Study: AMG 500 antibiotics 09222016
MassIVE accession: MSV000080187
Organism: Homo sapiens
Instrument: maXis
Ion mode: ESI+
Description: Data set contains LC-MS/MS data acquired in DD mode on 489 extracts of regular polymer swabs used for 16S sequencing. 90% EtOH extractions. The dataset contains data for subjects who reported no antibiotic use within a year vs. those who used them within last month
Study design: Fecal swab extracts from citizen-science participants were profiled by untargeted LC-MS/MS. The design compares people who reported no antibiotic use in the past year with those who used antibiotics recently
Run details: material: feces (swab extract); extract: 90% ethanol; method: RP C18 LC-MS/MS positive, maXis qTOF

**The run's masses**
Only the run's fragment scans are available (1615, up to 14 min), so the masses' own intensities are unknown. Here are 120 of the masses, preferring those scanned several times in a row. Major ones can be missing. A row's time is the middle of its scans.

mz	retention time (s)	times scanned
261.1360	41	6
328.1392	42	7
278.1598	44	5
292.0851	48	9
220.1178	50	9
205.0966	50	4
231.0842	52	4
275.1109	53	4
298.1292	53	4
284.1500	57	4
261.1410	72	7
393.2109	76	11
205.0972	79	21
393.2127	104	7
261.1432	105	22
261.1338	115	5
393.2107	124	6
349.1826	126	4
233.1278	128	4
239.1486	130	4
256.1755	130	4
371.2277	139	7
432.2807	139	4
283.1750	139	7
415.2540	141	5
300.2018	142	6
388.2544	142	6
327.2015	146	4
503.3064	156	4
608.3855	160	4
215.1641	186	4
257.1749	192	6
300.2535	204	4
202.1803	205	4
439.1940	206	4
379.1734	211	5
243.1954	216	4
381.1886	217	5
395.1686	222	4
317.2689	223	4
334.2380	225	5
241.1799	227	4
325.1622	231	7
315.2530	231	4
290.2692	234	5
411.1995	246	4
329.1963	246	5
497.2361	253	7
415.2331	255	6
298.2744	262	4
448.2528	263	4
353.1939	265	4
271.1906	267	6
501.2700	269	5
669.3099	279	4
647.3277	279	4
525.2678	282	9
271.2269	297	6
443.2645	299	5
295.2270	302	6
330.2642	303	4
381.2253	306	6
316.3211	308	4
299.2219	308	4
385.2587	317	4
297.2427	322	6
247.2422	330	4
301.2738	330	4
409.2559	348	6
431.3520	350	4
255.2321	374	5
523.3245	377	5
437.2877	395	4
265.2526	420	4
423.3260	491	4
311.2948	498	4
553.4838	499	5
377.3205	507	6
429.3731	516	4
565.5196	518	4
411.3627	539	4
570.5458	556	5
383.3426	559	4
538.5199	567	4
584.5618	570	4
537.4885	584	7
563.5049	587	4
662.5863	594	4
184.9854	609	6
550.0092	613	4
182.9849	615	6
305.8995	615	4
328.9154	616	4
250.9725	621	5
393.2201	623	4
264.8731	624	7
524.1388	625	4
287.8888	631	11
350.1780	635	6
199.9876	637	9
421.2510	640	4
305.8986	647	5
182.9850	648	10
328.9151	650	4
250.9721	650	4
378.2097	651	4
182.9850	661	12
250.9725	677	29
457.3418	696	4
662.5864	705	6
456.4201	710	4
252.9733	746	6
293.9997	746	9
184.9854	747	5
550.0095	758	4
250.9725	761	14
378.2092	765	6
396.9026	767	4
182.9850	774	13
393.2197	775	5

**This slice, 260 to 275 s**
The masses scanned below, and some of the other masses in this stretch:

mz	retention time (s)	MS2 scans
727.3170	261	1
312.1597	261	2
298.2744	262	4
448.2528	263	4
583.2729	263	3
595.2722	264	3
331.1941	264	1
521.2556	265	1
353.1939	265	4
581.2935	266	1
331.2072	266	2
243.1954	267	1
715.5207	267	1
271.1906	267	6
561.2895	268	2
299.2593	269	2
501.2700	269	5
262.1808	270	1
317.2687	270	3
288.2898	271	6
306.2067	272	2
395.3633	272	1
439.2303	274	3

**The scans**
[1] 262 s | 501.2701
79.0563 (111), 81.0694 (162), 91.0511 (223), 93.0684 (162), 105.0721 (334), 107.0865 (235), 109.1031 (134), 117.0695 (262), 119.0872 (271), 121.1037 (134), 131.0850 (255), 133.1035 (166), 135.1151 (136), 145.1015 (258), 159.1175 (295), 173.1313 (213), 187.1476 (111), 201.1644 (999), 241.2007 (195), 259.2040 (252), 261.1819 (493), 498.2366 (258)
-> Tentative composition C25H41O10+. A better scan would help confirm this.

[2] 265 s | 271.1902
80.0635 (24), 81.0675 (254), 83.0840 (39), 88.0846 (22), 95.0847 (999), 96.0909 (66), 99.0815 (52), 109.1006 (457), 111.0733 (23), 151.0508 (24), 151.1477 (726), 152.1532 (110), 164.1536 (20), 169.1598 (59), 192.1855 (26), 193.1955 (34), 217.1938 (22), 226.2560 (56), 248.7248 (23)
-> Ion C15H27O4+, likely [M+H]+ of C15H26O4; structure open. A better scan would help confirm this.
Annotated peaks:
151.1477 C11H19+ loss of C4H8O4
109.1006 C8H13+ loss of C7H14O4
95.0847 C7H11+ loss of C8H16O4

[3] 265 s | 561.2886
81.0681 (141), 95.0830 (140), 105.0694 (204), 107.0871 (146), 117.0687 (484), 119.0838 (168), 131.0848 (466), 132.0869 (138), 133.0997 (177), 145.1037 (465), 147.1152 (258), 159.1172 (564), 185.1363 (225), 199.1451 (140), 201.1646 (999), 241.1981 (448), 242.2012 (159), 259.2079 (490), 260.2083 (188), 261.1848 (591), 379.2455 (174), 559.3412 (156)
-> Small ions: 131.0848 C10H11+, 105.0694 C8H9+.

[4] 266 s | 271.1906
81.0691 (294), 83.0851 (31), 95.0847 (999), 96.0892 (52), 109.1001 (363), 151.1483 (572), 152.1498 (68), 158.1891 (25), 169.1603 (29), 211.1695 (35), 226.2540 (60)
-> Ion C15H27O4+, likely [M+H]+ of C15H26O4; structure open.
Ranked candidates for C15H26O4 [M+H]+:
0.08 [(Z)-2-acetyloxyundec-5-enyl] acetate, CCCCCC=CCCC(COC(C)=O)OC(C)=O
0.04 CC(=O)OCCC1C(C)(C)CCCC1(C)OC(C)=O
0.03 CCCCCC=CCC(CCOC(C)=O)OC(C)=O (in silico)
0.85 other
Annotated peaks:
151.1483 C11H19+ loss of C4H8O4
109.1001 C8H13+ loss of C7H14O4
95.0847 C7H11+ loss of C8H16O4
81.0691 C6H9+ loss of C9H18O4

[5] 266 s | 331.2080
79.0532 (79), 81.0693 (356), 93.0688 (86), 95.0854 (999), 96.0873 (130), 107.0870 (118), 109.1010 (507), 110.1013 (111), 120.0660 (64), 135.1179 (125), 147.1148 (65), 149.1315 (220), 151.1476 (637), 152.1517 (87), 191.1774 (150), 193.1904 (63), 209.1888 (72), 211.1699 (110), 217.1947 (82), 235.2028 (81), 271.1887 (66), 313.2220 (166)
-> Small ions: 151.1476 C11H19+, 149.1315 C11H17+, 109.1010 C8H13+, 95.0854 C7H11+, 81.0693 C6H9+.

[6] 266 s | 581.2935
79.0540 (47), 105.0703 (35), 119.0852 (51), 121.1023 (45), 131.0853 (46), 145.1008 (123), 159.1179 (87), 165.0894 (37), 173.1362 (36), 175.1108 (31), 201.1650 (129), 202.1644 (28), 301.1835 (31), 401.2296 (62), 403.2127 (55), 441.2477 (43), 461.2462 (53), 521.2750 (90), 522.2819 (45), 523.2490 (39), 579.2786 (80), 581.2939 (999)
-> Tentative composition C28H46NaO11+.

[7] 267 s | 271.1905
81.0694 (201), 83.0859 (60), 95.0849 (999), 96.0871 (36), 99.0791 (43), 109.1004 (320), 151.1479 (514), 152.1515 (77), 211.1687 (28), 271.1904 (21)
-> Ion C15H27O4+, likely [M+H]+ of C15H26O4; structure open.
Annotated peaks:
271.1904 C15H27O4+ precursor
151.1479 C11H19+ loss of C4H8O4
109.1004 C8H13+ loss of C7H14O4
99.0791 C6H11O+ loss of C9H16O3
95.0849 C7H11+ loss of C8H16O4
83.0859 C6H11+ loss of C9H16O4
81.0694 C6H9+ loss of C9H18O4

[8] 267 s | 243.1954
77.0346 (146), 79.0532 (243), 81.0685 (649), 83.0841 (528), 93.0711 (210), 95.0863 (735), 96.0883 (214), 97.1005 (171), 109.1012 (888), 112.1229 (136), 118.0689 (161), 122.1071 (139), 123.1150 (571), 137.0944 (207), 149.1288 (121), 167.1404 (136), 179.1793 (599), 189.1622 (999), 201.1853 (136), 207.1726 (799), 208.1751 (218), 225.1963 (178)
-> Tentative composition C14H27O3+. A better scan would help confirm this.

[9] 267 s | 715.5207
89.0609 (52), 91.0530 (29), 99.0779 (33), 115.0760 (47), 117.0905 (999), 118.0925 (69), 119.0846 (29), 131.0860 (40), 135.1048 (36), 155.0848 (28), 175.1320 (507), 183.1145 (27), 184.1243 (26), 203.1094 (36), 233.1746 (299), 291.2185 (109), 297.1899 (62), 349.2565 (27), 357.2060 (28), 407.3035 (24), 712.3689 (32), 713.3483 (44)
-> [M+H]+ of C36H74O13; probably PPG (12), CC(O)COC(C)COC(C)COC(C)COC(C)COC(C)COC(C)COC(C)COC(C)COC(C)COC(C)COC(C)CO or a near isomer. Class: Organooxygen compounds.
Ranked candidates for C36H74O13 [M+H]+:
0.35 PPG (12), CC(O)COC(C)COC(C)COC(C)COC(C)COC(C)COC(C)COC(C)COC(C)COC(C)COC(C)COC(C)CO
0.65 other
Annotated peaks:
297.1899 C13H29O7+
233.1746 C12H25O4+
175.1320 C9H19O3+
117.0905 C6H13O2+

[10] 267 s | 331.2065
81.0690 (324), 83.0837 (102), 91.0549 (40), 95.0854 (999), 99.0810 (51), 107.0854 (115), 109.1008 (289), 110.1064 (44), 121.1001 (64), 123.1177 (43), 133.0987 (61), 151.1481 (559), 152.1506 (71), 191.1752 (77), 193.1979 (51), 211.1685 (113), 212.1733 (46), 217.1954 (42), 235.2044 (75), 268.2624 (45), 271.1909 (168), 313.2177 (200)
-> Small ions: 151.1481 C11H19+, 109.1008 C8H13+, 107.0854 C8H11+, 95.0854 C7H11+.

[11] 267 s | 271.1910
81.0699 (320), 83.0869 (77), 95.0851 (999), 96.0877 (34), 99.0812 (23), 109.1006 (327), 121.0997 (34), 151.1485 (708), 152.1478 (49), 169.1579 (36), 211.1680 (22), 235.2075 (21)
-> Ion C15H27O4+, likely [M+H]+ of C15H26O4; structure open. A better scan would help confirm this.
Annotated peaks:
151.1485 C11H19+ loss of C4H8O4
109.1006 C8H13+ loss of C7H14O4
95.0851 C7H11+ loss of C8H16O4
81.0699 C6H9+ loss of C9H18O4

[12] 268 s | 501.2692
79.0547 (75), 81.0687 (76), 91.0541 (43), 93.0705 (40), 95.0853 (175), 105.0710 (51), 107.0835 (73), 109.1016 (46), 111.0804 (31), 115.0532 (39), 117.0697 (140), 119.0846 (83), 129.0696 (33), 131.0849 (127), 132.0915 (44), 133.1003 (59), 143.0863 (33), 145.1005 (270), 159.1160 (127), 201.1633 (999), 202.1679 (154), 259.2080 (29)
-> Tentative composition C25H41O10+.
Annotated peaks:
201.1633 C15H21+
159.1160 C12H15+
145.1005 C11H13+
133.1003 C10H13+
131.0849 C10H11+
119.0846 C9H11+
117.0697 C9H9+
109.1016 C8H13+
95.0853 C7H11+
93.0705 C7H9+
91.0541 C7H7+
81.0687 C6H9+
79.0547 C6H7+

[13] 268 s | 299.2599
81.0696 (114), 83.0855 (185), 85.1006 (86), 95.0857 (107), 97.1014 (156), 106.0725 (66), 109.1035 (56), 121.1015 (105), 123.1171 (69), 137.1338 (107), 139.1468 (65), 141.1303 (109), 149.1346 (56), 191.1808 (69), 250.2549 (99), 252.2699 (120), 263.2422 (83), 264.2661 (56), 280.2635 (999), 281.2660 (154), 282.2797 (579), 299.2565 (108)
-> Small ions: 97.1014 C7H13+, 95.0857 C7H11+, 85.1006 C6H13+, 83.0855 C6H11+, 81.0696 C6H9+.

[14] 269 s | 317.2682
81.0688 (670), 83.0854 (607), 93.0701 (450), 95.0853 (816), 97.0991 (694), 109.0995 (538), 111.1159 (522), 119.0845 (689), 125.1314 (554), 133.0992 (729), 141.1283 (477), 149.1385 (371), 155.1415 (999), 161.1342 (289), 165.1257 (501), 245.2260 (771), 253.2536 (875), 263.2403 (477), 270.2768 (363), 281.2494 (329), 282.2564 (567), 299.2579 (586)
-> The ion is C18H37O4+. A better scan would help confirm this.

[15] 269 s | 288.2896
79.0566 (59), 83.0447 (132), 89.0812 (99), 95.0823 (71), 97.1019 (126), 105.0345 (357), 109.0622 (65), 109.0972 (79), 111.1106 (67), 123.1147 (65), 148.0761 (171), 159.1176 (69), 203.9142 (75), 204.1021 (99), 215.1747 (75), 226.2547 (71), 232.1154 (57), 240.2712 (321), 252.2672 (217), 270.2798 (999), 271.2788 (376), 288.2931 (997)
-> Mass differences fit 2 H2O to 252.2672.

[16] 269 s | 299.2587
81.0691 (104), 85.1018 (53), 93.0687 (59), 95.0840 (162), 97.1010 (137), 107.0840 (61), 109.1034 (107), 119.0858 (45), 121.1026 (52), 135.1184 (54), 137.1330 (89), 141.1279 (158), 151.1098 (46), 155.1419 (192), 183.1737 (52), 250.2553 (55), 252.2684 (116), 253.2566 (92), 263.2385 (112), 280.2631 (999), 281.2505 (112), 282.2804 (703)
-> Tentative composition C18H35O3+. Some main peaks are unassigned, so the spectrum may be mixed.

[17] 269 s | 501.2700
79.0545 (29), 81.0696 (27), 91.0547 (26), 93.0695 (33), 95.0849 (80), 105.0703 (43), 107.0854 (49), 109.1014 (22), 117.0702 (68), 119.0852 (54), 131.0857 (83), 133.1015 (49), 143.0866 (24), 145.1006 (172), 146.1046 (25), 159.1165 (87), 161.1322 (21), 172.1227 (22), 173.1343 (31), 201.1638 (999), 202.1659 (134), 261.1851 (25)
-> Tentative composition C25H41O10+.
Annotated peaks:
201.1638 C15H21+
159.1165 C12H15+
145.1006 C11H13+
133.1015 C10H13+
131.0857 C10H11+
119.0852 C9H11+
117.0702 C9H9+
107.0854 C8H11+
105.0703 C8H9+
95.0849 C7H11+

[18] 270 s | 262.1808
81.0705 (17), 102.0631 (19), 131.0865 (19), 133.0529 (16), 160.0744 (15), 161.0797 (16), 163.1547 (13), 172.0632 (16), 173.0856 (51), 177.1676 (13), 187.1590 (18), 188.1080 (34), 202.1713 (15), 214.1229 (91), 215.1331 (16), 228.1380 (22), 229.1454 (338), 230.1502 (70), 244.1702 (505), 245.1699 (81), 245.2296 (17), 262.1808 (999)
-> Tentative composition C16H24NO2+. A better scan would help confirm this.

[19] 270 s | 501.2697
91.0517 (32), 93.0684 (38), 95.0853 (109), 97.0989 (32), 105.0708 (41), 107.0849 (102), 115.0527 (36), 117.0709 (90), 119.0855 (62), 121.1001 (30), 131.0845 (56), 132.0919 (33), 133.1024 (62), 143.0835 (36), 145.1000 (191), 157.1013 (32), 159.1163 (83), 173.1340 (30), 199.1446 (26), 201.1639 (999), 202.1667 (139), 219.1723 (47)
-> Tentative composition C25H41O10+.
Annotated peaks:
201.1639 C15H21+
159.1163 C12H15+
145.1000 C11H13+
131.0845 C10H11+
119.0855 C9H11+
107.0849 C8H11+
95.0853 C7H11+

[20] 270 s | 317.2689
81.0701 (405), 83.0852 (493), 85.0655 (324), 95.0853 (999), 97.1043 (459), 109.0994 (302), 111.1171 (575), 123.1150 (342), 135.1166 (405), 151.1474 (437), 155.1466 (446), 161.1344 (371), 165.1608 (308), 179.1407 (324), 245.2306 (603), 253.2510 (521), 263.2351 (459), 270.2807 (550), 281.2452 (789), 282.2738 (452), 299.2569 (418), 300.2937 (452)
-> The ion is C18H37O4+. Some main peaks are unassigned, so the spectrum may be mixed.

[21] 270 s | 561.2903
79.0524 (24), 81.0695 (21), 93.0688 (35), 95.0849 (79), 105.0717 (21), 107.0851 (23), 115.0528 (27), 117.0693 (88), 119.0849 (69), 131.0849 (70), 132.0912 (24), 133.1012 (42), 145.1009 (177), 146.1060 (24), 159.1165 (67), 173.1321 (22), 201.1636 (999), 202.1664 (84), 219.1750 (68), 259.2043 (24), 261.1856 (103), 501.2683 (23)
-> Small ions: 159.1165 C12H15+, 145.1009 C11H13+, 131.0849 C10H11+, 119.0849 C9H11+, 117.0693 C9H9+, 95.0849 C7H11+.

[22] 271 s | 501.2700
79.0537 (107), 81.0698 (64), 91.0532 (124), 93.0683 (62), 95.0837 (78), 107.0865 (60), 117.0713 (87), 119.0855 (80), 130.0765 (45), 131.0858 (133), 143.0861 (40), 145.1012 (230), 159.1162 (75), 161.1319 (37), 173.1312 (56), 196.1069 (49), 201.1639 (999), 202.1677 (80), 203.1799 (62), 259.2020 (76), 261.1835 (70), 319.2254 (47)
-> Ion C25H41O10+, likely [M+H]+ of C25H40O10; structure open.
Annotated peaks:
319.2254 C20H31O3+ loss of C5H10O7
261.1835 C17H25O2+
201.1639 C15H21+
173.1312 C13H17+
159.1162 C12H15+
145.1012 C11H13+
131.0858 C10H11+
119.0855 C9H11+
91.0532 C7H7+
81.0698 C6H9+
79.0537 C6H7+

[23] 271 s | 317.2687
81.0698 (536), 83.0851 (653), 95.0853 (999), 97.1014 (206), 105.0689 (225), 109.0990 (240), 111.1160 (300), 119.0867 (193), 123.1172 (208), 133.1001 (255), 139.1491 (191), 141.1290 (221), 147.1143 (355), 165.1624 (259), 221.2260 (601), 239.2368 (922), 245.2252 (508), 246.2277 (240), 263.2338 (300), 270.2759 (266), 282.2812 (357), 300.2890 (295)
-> The ion is C18H37O4+. Class: Fatty Acyls.
Ranked candidates for C18H36O4 [M+H]+:
0.06 9,10-Dihydroxystearic acid, CCCCCCCCC(O)C(O)CCCCCCCC(=O)O
0.04 12,18-dihydroxyoctadecanoate, O=C(O)CCCCCCCCCCC(O)CCCCCCO
0.03 9,18-dihydroxyoctadecanoic acid, O=C(O)CCCCCCCC(O)CCCCCCCCCO
0.87 other
Annotated peaks:
245.2252 C18H29+
239.2368 C16H31O+ loss of C2H6O3
221.2260 C16H29+
165.1624 C12H21+
133.1001 C10H13+
123.1172 C9H15+
111.1160 C8H15+
105.0689 C8H9+
97.1014 C7H13+
95.0853 C7H11+
83.0851 C6H11+
81.0698 C6H9+

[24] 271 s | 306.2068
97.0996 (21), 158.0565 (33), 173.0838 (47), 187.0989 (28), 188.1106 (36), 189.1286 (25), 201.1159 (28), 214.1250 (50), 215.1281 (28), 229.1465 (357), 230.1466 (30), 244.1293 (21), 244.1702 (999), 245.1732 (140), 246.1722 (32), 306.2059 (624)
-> Tentative composition C18H28NO3+. A better scan would help confirm this.

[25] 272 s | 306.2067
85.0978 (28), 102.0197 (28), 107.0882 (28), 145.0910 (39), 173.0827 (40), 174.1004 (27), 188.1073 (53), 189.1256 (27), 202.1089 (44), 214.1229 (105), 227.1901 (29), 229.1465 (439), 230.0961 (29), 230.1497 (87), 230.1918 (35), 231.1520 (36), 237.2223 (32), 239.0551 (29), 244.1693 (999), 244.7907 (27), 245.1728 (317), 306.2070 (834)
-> Ion C18H28NO3+, likely [M+H]+ of C18H27NO3; structure open. A better scan would help confirm this.
Ranked candidates for C18H27NO3 [M+H]+:
0.18 Droxypropine, CCC(=O)C1(c2ccccc2)CCN(CCOCCO)CC1
0.82 other
Annotated peaks:
306.2070 C18H28NO3+ precursor
244.1693 C16H22NO+ loss of C2H6O2
188.1073 C12H14NO+ loss of C6H14O2

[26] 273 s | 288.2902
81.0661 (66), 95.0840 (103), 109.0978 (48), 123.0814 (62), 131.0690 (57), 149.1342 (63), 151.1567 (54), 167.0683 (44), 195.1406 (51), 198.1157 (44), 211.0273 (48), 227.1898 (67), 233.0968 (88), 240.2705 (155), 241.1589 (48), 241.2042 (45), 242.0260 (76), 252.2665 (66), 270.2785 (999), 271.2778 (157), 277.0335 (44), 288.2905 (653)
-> Mass differences fit H2O to 270.2785. Tentative formulas, best first: C17H38NO2+ 0.31.

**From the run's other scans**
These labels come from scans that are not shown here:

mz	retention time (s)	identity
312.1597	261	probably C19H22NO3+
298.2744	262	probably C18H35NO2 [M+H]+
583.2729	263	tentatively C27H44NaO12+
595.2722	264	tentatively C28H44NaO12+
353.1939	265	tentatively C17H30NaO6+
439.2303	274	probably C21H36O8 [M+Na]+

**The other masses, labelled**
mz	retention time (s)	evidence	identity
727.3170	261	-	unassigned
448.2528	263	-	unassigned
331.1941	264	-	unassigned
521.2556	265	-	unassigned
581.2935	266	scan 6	tentatively C28H46NaO11+
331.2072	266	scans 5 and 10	unassigned
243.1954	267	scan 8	tentatively C14H27O3+
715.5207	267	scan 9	likely PPG (12) or an isomer, C36H74O13 [M+H]+, usually a lab contaminant
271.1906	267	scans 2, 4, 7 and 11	probably C15H26O4 [M+H]+
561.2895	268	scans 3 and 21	unassigned
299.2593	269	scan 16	tentatively C18H35O3+ (the spectrum may be mixed)
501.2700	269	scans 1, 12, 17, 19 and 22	probably C25H40O10 [M+H]+
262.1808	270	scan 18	tentatively C16H24NO2+
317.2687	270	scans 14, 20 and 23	probably C18H37O4+
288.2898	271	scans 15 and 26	unassigned
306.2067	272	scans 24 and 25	probably C18H27NO3 [M+H]+
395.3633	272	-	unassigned